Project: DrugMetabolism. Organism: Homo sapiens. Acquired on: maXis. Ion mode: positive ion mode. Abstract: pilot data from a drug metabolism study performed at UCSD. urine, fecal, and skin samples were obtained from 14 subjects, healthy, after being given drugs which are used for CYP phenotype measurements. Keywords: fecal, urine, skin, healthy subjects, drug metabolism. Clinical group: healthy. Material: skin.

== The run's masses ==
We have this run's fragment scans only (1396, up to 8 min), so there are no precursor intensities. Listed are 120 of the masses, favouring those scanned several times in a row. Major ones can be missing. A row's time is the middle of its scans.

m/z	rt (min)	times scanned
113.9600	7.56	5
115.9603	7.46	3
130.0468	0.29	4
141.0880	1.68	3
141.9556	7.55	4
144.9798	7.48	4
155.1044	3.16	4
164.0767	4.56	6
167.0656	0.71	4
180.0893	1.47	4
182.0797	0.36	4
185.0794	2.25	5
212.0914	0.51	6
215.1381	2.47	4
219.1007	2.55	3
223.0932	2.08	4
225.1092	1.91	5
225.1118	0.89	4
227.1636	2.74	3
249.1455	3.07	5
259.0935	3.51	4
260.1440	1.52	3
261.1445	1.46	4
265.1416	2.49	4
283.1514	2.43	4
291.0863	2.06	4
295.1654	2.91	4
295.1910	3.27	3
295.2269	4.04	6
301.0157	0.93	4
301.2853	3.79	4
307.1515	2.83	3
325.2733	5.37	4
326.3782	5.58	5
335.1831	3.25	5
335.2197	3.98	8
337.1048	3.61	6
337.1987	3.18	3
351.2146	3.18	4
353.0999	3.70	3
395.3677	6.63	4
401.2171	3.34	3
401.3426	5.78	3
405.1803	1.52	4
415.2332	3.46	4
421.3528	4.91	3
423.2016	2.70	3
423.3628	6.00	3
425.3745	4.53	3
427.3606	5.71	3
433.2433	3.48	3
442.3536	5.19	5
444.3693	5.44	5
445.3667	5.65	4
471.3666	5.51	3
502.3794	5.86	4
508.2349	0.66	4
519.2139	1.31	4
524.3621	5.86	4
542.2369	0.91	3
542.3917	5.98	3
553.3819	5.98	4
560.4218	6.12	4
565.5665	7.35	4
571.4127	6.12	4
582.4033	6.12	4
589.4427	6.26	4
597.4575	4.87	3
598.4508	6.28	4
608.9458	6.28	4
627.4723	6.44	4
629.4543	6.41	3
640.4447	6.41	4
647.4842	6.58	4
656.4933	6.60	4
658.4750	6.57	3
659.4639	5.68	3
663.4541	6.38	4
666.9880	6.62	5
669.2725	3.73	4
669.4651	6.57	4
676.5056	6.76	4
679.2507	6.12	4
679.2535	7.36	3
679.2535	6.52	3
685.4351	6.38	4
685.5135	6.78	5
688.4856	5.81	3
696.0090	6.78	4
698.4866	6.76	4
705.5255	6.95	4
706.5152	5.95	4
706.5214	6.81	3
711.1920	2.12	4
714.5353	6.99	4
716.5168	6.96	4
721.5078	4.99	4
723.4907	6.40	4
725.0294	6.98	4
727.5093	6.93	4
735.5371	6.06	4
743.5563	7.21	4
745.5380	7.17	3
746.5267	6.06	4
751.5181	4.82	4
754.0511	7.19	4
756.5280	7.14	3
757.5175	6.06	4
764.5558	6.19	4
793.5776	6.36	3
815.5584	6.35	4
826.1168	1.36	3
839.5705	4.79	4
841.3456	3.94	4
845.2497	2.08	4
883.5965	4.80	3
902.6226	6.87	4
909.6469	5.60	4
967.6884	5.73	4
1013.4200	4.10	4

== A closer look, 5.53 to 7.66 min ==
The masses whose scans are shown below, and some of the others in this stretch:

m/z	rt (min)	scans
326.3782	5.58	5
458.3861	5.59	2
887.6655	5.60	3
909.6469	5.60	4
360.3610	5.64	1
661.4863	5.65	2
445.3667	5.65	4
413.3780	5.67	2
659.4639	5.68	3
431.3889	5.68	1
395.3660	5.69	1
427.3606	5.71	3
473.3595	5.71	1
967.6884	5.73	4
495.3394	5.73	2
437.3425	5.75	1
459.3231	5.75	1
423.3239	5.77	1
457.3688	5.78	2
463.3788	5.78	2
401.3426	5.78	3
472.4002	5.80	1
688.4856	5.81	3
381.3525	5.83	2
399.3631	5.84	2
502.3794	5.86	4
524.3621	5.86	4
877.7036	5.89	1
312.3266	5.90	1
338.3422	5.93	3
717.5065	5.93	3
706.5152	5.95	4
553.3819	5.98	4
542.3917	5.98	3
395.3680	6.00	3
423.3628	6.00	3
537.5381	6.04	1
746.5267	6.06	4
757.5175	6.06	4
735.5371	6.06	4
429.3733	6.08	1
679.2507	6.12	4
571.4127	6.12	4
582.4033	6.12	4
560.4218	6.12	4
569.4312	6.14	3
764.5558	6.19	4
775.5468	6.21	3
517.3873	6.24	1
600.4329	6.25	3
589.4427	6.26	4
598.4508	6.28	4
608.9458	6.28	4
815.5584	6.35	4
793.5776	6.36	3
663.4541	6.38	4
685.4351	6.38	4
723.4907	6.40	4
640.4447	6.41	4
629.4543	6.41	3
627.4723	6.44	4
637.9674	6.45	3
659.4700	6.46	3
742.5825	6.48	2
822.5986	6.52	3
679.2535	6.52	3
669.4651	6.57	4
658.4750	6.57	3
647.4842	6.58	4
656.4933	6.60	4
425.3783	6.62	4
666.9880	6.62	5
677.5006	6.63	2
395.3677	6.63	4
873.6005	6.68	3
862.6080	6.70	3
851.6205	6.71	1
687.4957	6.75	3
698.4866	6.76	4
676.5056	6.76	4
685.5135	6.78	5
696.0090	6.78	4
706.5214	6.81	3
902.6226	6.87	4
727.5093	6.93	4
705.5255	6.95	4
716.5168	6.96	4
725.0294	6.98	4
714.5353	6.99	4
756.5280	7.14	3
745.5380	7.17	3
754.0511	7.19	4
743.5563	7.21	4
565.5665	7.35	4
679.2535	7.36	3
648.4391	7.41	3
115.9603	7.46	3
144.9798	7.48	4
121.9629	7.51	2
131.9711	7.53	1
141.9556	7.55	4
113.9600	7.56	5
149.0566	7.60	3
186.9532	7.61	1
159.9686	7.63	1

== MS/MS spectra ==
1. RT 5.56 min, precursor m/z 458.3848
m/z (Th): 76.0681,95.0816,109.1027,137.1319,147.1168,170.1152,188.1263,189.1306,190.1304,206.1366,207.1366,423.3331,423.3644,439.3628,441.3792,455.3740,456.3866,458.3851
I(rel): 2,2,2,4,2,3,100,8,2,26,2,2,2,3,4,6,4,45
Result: Ion formula probably C26H52NO5+.
Possible structures for C26H51NO5 [M+H]+ (probability): CCCCCCCCCCCCCCCCC(=O)OCCCNC(=O)C(O)C(C)(C)CO (in silico), p=0.12 | not listed, p=0.88
Fragment ions: 458.3851 = C26H52NO5+ precursor | 206.1366 = C9H20NO4+ | 188.1263 = C9H18NO3+ | 137.1319 = C10H17+

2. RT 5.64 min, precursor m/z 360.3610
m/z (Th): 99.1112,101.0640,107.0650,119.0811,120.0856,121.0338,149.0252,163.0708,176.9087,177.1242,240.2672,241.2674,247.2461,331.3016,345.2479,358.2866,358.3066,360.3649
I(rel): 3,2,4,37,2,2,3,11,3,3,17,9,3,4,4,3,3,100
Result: Ion formula C25H46N+; adduct and structure open. A better scan would help confirm this.

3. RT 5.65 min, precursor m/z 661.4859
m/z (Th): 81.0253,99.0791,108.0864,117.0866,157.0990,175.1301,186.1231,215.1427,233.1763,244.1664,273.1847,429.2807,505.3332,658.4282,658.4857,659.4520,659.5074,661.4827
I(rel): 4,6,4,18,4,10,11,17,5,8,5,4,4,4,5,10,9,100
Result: Ion formula C34H70NaO10+; adduct and structure open. This ion alone may not settle the call.

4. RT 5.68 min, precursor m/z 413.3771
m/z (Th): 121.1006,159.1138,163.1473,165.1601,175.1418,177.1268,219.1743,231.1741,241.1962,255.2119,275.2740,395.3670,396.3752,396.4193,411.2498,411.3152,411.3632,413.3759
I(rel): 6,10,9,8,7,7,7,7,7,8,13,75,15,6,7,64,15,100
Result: Ion formula C29H49O+; adduct and structure open. Likely class: Steroids and steroid derivatives.
Possible structures for C29H48O [M+H]+ (probability): 24-Methylenelophenol, C=C(CCC(C)C1CCC2C3=CCC4C(C)C(O)CCC4(C)C3CCC21C)C(C)C, p=0.25 | 4alpha-Methylfecosterol, C=C(CCC(C)C1CCC2C3=C(CCC21C)C1(C)CCC(O)C(C)C1CC3)C(C)C, p=0.09 | C=C(C)C(CC)CCC(C)C1CCC2C3=CCC4CCCC(O)C4(C)C3CCC21C, p=0.05 | C=C(C)C(=C)CCC(C)C1CCC2C3CCC4C(C)C(O)CCC4(C)C3CCC12C, p=0.03 | not listed, p=0.58
Fragment ions: 413.3759 = C29H49O+ precursor | 395.3670 = C29H47+ (H2O lost) | 275.2740 = C20H35+ | 255.2119 = C19H27+ | 241.1962 = C18H25+ | 231.1741 = C16H23O+ | 219.1743 = C15H23O+ | 177.1268 = C12H17O+ | 163.1473 = C12H19+ | 121.1006 = C9H13+

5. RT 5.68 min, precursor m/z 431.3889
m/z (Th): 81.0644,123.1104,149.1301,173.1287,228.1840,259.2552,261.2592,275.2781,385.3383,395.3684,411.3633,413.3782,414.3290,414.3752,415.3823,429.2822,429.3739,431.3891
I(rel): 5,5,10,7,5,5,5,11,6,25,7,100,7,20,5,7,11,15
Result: Ion formula probably C29H51O2+.
Fragment ions: 431.3891 = C29H51O2+ precursor | 413.3782 = C29H49O+ (H2O lost) | 395.3684 = C29H47+ (2 H2O lost) | 261.2592 = C19H33+ | 149.1301 = C11H17+

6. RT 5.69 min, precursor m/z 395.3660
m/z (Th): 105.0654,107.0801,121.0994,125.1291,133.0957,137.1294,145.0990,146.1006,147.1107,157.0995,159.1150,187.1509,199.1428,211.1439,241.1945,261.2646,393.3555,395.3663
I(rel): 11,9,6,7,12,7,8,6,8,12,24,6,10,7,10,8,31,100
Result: Ion formula probably C29H47+. A better scan would help confirm this.

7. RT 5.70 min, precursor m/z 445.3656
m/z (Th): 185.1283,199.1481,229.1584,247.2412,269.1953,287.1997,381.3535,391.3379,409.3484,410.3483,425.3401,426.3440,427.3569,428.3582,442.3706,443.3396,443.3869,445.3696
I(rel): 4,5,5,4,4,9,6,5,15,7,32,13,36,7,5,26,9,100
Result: Ion formula probably C29H49O3+.
Possible structures for C29H48O3 [M+H]+ (probability): 23-methylergosta-7, 22-diene-3beta, 5alpha, 6beta-triol, CC(=CC(C)C1CCC2C3=CC(O)C4(O)CC(O)CCC4(C)C3CCC21C)C(C)C(C)C, p=0.06 | globosterol, CC(C)C(C)CC=CC(C)C1CCC2C3=CC(O)C4(O)CC(O)CCC4(C)C3CCC21C, p=0.04 | 24-ethylcholesta-7,22E-diene-3beta,5alpha,6beta-triol, CCC(C=CC(C)C1CCC2C3=CC(O)C4(O)CC(O)CCC4(C)C3CCC21C)C(C)C, p=0.04 | not listed, p=0.86
Fragment ions: 445.3696 = C29H49O3+ precursor | 427.3569 = C29H47O2+ (H2O lost) | 409.3484 = C29H45O+ (2 H2O lost) | 391.3379 = C29H43+ (3 H2O lost) | 381.3535 = C28H45+ (CH2O2 + H2O lost) | 287.1997 = C19H27O2+ | 247.2412 = C18H31+ | 229.1584 = C16H21O+ | 199.1481 = C15H19+

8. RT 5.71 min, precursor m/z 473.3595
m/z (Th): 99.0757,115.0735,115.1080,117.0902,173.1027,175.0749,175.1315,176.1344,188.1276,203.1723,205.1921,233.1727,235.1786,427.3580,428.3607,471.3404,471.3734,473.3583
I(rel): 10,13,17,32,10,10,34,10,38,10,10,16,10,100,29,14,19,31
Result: Ion formula probably C30H49O4+.
Fragment ions: 473.3583 = C30H49O4+ precursor | 427.3580 = C29H47O2+ (CH2O2 lost) | 233.1727 = C12H25O4+ | 205.1921 = C15H25+ | 175.1315 = C9H19O3+ | 175.0749 = C11H11O2+ | 117.0902 = C6H13O2+ | 115.0735 = C6H11O2+

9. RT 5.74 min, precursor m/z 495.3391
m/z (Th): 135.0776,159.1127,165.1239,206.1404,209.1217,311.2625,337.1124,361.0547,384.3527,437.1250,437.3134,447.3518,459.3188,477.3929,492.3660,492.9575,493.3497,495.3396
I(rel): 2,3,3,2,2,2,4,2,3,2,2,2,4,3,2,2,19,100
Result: Ion formula probably C30H48NaO4+. This ion alone may not settle the call.

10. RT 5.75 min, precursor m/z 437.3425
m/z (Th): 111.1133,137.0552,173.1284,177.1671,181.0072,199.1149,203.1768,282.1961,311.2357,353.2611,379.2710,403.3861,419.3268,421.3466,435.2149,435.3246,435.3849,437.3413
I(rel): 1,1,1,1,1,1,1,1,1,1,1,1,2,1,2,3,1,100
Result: Ion formula probably C30H45O2+. A better scan would help confirm this.

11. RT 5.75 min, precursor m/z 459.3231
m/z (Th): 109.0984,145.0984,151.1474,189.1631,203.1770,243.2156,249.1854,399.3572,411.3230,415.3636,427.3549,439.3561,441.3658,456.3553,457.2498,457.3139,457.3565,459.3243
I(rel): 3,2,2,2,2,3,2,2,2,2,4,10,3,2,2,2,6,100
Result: Ion formula probably C30H44NaO2+. This ion alone may not settle the call.

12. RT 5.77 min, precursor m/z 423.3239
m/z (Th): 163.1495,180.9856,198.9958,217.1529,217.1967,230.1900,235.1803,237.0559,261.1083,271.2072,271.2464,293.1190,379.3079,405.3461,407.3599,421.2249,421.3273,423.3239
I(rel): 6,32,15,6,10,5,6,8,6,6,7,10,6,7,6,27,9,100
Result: Ion formula probably C27H44NaO2+. This ion alone may not settle the call.

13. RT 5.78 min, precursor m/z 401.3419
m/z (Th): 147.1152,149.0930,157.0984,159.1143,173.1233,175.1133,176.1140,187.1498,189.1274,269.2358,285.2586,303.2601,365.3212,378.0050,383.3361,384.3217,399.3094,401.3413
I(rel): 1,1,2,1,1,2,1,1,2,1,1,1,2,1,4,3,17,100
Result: Ion formula probably C27H45O2+.

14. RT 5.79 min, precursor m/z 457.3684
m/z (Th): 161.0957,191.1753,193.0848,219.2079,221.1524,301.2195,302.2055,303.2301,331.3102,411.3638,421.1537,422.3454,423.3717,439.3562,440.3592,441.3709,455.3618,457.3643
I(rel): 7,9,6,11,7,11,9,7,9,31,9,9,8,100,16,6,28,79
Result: Ion formula C30H49O3+; adduct and structure open.
Fragment ions: 439.3562 = C30H47O2+ (H2O lost) | 411.3638 = C29H47O+ (CH2O2 lost) | 303.2301 = C20H31O2+ | 221.1524 = C14H21O2+ | 219.2079 = C16H27+ | 193.0848 = C11H13O3+ | 161.0957 = C11H13O+

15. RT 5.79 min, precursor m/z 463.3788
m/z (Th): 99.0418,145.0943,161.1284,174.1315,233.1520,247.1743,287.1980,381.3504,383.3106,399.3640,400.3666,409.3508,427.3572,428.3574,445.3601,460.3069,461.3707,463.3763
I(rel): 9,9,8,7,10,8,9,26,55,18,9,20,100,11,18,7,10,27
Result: Ion formula probably C29H51O4+.
Fragment ions: 427.3572 = C29H47O2+ (2 H2O lost) | 399.3640 = C28H47O+ (CH2O2 + H2O lost) | 383.3106 = C23H43O4+ (C6H8 lost) | 381.3504 = C28H45+ | 233.1520 = C15H21O2+

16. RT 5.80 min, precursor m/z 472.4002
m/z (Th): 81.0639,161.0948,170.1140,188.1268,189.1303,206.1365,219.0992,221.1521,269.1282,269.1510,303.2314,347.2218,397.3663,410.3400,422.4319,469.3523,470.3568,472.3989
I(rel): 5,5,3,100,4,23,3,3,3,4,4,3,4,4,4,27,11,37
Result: Ion formula probably C27H54NO5+. A better scan would help confirm this.
Fragment ions: 472.3989 = C27H54NO5+ precursor | 206.1365 = C9H20NO4+ | 188.1268 = C9H18NO3+ | 161.0948 = C11H13O+

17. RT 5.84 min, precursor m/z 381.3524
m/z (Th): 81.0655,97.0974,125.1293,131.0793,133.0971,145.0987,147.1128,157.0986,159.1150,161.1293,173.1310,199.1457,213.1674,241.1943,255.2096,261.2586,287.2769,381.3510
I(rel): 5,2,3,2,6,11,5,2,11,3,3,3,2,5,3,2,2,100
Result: Ion formula probably C28H45+. A better scan would help confirm this.

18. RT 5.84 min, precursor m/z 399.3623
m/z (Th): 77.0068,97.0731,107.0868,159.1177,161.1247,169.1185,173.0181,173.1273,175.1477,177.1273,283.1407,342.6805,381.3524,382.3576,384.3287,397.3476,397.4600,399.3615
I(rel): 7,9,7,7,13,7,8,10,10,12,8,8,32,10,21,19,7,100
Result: Ion formula probably C28H47O+.

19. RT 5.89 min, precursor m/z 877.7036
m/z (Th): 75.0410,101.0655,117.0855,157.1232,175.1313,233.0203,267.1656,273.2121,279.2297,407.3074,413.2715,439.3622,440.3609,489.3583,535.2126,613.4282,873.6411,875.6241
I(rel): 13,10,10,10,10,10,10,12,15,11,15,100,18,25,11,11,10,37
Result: Ion formula probably C60H93O4+. This ion alone may not settle the call. Much of the strong signal is not assigned to this ion.

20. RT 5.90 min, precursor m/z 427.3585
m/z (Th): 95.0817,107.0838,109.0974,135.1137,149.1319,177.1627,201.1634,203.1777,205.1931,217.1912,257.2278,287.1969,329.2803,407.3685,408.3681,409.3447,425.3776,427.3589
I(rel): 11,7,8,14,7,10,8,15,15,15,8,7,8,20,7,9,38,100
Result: Likely formula C29H46O2 ([M+H]+, ion C29H47O2+).

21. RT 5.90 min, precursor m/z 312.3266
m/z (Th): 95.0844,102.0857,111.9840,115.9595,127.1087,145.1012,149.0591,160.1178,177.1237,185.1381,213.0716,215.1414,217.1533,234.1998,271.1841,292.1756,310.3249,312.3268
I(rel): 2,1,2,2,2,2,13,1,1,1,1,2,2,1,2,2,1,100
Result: Ion formula probably C20H42NO+. This spectrum alone may not be enough to confirm it.

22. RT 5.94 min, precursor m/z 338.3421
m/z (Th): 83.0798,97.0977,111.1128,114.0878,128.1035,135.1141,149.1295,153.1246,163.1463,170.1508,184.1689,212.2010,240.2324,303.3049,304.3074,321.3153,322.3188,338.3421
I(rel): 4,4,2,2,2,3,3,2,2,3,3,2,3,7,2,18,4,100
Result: Ion formula C22H44NO+; adduct and structure open. A better scan would help confirm this.

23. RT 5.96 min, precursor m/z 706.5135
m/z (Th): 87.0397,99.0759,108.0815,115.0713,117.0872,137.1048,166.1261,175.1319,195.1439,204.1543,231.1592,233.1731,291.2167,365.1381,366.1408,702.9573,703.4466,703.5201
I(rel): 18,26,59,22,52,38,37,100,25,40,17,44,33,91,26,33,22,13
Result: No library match. No formula scored well. Fragments with one fitting formula: 108.0815 C7H10N+.

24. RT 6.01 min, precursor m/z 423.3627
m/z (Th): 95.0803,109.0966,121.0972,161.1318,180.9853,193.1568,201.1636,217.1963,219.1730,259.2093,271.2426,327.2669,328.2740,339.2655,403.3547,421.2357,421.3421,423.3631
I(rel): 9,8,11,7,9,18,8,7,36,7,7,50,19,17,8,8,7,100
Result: Likely formula C30H46O ([M+H]+, ion C30H47O+).
Fragment ions: 423.3631 = C30H47O+ precursor | 339.2655 = C24H35O+ (C6H12 lost) | 327.2669 = C23H35O+ (C7H12 lost) | 271.2426 = C20H31+ | 219.1730 = C15H23O+ | 217.1963 = C16H25+ | 201.1636 = C15H21+ | 193.1568 = C13H21O+ | 161.1318 = C12H17+

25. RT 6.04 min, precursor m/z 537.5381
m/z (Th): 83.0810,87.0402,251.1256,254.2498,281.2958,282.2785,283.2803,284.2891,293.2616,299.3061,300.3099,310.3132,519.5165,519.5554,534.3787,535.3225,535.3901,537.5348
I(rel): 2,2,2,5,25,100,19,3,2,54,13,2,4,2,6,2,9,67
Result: Tentatively N-[2-(hexadecanoylamino)ethyl]hexadecanamide, CCCCCCCCCCCCCCCC(=O)NCCNC(=O)CCCCCCCCCCCCCCC or a related isomer (C34H68N2O2, [M+H]+). Likely class: Fatty Acyls. A better scan would help confirm this.
Fragment ions: 537.5348 = C34H69N2O2+ precursor | 299.3061 = C18H39N2O+ | 282.2785 = C18H36NO+ | 281.2958 = C18H37N2+

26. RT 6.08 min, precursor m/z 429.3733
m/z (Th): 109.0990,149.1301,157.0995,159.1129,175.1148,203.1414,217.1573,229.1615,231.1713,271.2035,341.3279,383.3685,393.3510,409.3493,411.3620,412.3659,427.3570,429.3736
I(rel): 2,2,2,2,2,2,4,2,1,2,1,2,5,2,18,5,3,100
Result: Ion formula C29H49O2+; adduct and structure open.
Fragment ions: 429.3736 = C29H49O2+ precursor | 411.3620 = C29H47O+ (H2O lost) | 393.3510 = C29H45+ (2 H2O lost) | 383.3685 = C28H47+ (CH2O2 lost) | 271.2035 = C19H27O+ | 231.1713 = C16H23O+ | 217.1573 = C15H21O+ | 203.1414 = C14H19O+ | 157.0995 = C12H13+ | 149.1301 = C11H17+ | 109.0990 = C8H13+

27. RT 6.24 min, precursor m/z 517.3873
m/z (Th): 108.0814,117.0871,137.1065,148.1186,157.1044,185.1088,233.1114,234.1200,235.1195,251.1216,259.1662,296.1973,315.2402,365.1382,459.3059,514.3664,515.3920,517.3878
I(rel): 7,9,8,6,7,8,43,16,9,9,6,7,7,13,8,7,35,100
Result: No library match. No formula scored well. Fragments with one fitting formula: 108.0814 C7H10N+.

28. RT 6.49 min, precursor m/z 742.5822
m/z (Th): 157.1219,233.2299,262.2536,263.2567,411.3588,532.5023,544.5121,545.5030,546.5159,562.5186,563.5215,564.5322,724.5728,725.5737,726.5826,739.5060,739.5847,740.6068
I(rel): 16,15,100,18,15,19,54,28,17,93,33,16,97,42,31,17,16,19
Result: Likely formula C42H79NO9 ([M+H]+, ion C42H80NO9+). Likely class: Sphingolipids.
Fragment ions: 724.5728 = C42H78NO8+ (H2O lost) | 564.5322 = C36H70NO3+ | 562.5186 = C36H68NO3+ | 545.5030 = C40H65+ | 544.5121 = C36H66NO2+ | 532.5023 = C35H66NO2+ | 262.2536 = C18H32N+ | 157.1219 = C9H17O2+

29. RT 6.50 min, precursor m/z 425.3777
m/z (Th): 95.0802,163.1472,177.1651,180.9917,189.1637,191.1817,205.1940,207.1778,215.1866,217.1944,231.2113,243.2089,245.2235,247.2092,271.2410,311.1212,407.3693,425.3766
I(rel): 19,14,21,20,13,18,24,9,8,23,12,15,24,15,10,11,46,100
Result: Ion formula C30H49O+; adduct and structure open. Likely class: Prenol lipids.
Fragment ions: 425.3766 = C30H49O+ precursor | 407.3693 = C30H47+ (H2O lost) | 271.2410 = C20H31+ | 245.2235 = C18H29+ | 243.2089 = C18H27+ | 231.2113 = C17H27+ | 217.1944 = C16H25+ | 205.1940 = C15H25+ | 189.1637 = C14H21+ | 163.1472 = C12H19+

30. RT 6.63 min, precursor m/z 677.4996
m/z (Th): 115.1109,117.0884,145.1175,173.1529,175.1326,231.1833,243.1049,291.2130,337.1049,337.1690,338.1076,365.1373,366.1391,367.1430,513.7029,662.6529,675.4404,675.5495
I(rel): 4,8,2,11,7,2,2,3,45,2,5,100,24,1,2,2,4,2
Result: Ion formula probably C37H70N2NaO7+. A better scan would help confirm this.

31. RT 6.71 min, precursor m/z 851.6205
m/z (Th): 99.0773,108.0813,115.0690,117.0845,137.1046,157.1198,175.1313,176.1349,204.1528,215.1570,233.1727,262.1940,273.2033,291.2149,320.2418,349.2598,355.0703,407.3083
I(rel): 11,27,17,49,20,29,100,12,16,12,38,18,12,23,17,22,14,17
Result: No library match. No formula scored well. Fragments with one fitting formula: 108.0813 C7H10N+.

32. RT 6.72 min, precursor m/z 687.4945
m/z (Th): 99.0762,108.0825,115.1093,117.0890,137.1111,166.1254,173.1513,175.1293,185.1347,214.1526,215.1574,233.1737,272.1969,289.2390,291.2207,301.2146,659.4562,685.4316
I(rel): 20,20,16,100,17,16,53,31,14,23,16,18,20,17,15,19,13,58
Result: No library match. No formula scored well. Mass differences fit C2H4 to 659.4562.

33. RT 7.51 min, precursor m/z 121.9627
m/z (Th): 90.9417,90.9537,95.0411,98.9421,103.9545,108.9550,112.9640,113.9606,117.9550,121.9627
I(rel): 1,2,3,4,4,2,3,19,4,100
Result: Reads as inorganic or metal-containing ion. A better scan would help confirm this.

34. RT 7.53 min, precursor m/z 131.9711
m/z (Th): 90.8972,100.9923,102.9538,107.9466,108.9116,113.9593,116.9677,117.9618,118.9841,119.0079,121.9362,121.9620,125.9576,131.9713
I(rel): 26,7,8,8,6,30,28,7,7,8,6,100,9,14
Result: Reads as inorganic or metal-containing ion.

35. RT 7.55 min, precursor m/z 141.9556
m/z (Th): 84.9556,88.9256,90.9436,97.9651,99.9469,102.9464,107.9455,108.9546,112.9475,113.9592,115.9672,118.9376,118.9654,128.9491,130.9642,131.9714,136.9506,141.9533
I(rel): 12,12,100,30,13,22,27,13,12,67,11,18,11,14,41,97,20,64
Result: Reads as inorganic or metal-containing ion.

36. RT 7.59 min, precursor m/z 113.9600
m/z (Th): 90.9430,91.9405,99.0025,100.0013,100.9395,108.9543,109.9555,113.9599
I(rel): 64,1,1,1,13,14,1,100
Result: Reads as inorganic or metal-containing ion.

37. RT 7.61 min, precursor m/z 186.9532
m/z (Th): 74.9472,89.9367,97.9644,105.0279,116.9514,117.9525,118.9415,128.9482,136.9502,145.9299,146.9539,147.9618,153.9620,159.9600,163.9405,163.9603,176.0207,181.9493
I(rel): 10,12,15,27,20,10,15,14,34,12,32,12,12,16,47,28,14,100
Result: Reads as inorganic or metal-containing ion. A better scan would help confirm this.

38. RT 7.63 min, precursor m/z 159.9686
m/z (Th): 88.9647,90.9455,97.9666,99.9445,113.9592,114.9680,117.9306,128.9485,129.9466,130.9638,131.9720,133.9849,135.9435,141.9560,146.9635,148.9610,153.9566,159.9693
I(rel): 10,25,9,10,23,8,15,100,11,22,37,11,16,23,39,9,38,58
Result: Reads as inorganic or metal-containing ion.

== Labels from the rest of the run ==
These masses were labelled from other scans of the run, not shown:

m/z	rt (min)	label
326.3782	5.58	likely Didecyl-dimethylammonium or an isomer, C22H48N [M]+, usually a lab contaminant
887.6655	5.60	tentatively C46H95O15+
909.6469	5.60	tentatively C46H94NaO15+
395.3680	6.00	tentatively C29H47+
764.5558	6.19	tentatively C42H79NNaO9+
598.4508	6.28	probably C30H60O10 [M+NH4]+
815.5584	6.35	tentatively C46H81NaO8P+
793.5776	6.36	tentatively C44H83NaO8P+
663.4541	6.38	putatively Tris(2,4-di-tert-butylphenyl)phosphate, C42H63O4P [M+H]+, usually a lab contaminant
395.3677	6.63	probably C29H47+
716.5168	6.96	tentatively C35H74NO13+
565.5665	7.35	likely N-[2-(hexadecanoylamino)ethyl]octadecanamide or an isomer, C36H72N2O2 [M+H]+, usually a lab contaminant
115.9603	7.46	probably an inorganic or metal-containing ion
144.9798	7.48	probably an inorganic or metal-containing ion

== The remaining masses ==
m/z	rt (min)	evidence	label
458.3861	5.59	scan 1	tentatively C26H52NO5+
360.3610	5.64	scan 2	probably C25H46N+
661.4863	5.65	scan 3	probably C34H70NaO10+
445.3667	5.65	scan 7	tentatively C29H49O3+
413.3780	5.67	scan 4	C29H49O+
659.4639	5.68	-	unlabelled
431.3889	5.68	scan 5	tentatively C29H51O2+
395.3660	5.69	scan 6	tentatively C29H47+
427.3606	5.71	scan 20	probably C29H46O2 [M+H]+
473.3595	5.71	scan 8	tentatively C30H49O4+
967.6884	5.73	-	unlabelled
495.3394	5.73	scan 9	tentatively C30H48NaO4+
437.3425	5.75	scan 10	tentatively C30H45O2+
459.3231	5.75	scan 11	tentatively C30H44NaO2+
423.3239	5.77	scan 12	tentatively C27H44NaO2+
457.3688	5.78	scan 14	C30H49O3+
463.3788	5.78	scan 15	tentatively C29H51O4+
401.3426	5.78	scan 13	tentatively C27H45O2+
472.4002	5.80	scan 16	tentatively C27H54NO5+
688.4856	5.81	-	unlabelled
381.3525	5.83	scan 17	tentatively C28H45+
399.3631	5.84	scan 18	tentatively C28H47O+
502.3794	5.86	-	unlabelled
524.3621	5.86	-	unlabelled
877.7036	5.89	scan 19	tentatively C60H93O4+ (the spectrum may be mixed)
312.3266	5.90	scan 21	tentatively C20H42NO+
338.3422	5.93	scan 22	probably C22H44NO+
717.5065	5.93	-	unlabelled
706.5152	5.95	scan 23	unlabelled
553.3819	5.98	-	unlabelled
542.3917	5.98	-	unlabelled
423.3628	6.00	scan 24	probably C30H46O [M+H]+
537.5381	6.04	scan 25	tentatively N-[2-(hexadecanoylamino)ethyl]hexadecanamide or an isomer, C34H68N2O2 [M+H]+, usually a lab contaminant
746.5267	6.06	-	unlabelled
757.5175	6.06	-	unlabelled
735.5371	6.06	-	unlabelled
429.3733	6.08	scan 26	C29H49O2+
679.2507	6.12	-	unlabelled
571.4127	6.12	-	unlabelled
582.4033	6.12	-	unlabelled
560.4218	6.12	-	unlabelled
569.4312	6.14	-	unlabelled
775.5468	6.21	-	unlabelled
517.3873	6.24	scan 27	unlabelled
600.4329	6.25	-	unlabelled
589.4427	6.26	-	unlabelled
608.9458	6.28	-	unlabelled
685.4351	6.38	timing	probably [M+Na]+ of the molecule that gives 663.4541 (putatively Tris(2,4-di-tert-butylphenyl)phosphate), usually a lab contaminant
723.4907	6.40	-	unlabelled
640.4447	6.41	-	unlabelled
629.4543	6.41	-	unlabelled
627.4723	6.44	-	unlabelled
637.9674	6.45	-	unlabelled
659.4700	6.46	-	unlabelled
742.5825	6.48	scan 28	probably C42H79NO9 [M+H]+
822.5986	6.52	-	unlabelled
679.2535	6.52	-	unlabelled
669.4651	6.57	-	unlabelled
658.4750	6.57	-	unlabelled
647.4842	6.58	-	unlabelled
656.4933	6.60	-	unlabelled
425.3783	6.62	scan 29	C30H49O+
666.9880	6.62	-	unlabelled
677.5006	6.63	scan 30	tentatively C37H70N2NaO7+
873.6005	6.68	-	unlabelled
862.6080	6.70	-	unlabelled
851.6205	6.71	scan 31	unlabelled
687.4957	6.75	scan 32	unlabelled
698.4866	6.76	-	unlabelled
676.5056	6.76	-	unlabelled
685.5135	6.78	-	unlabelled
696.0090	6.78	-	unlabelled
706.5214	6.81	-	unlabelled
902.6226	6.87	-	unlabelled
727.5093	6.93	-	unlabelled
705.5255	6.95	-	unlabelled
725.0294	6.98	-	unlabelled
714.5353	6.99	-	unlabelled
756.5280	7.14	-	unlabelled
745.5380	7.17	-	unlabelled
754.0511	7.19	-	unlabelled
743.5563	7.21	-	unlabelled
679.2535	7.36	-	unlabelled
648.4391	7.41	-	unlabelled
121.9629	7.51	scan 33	probably an inorganic or metal-containing ion
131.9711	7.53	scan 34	probably an inorganic or metal-containing ion
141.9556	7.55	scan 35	probably an inorganic or metal-containing ion
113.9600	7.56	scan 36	probably an inorganic or metal-containing ion
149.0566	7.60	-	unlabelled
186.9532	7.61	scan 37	probably an inorganic or metal-containing ion
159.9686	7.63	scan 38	probably an inorganic or metal-containing ion

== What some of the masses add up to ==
- At 6.38 min, 2 masses probably come from one molecule, putatively Tris(2,4-di-tert-butylphenyl)phosphate (C42H63O4P), usually a lab contaminant: 663.4541 [M+H]+ and 685.4351 [M+Na]+.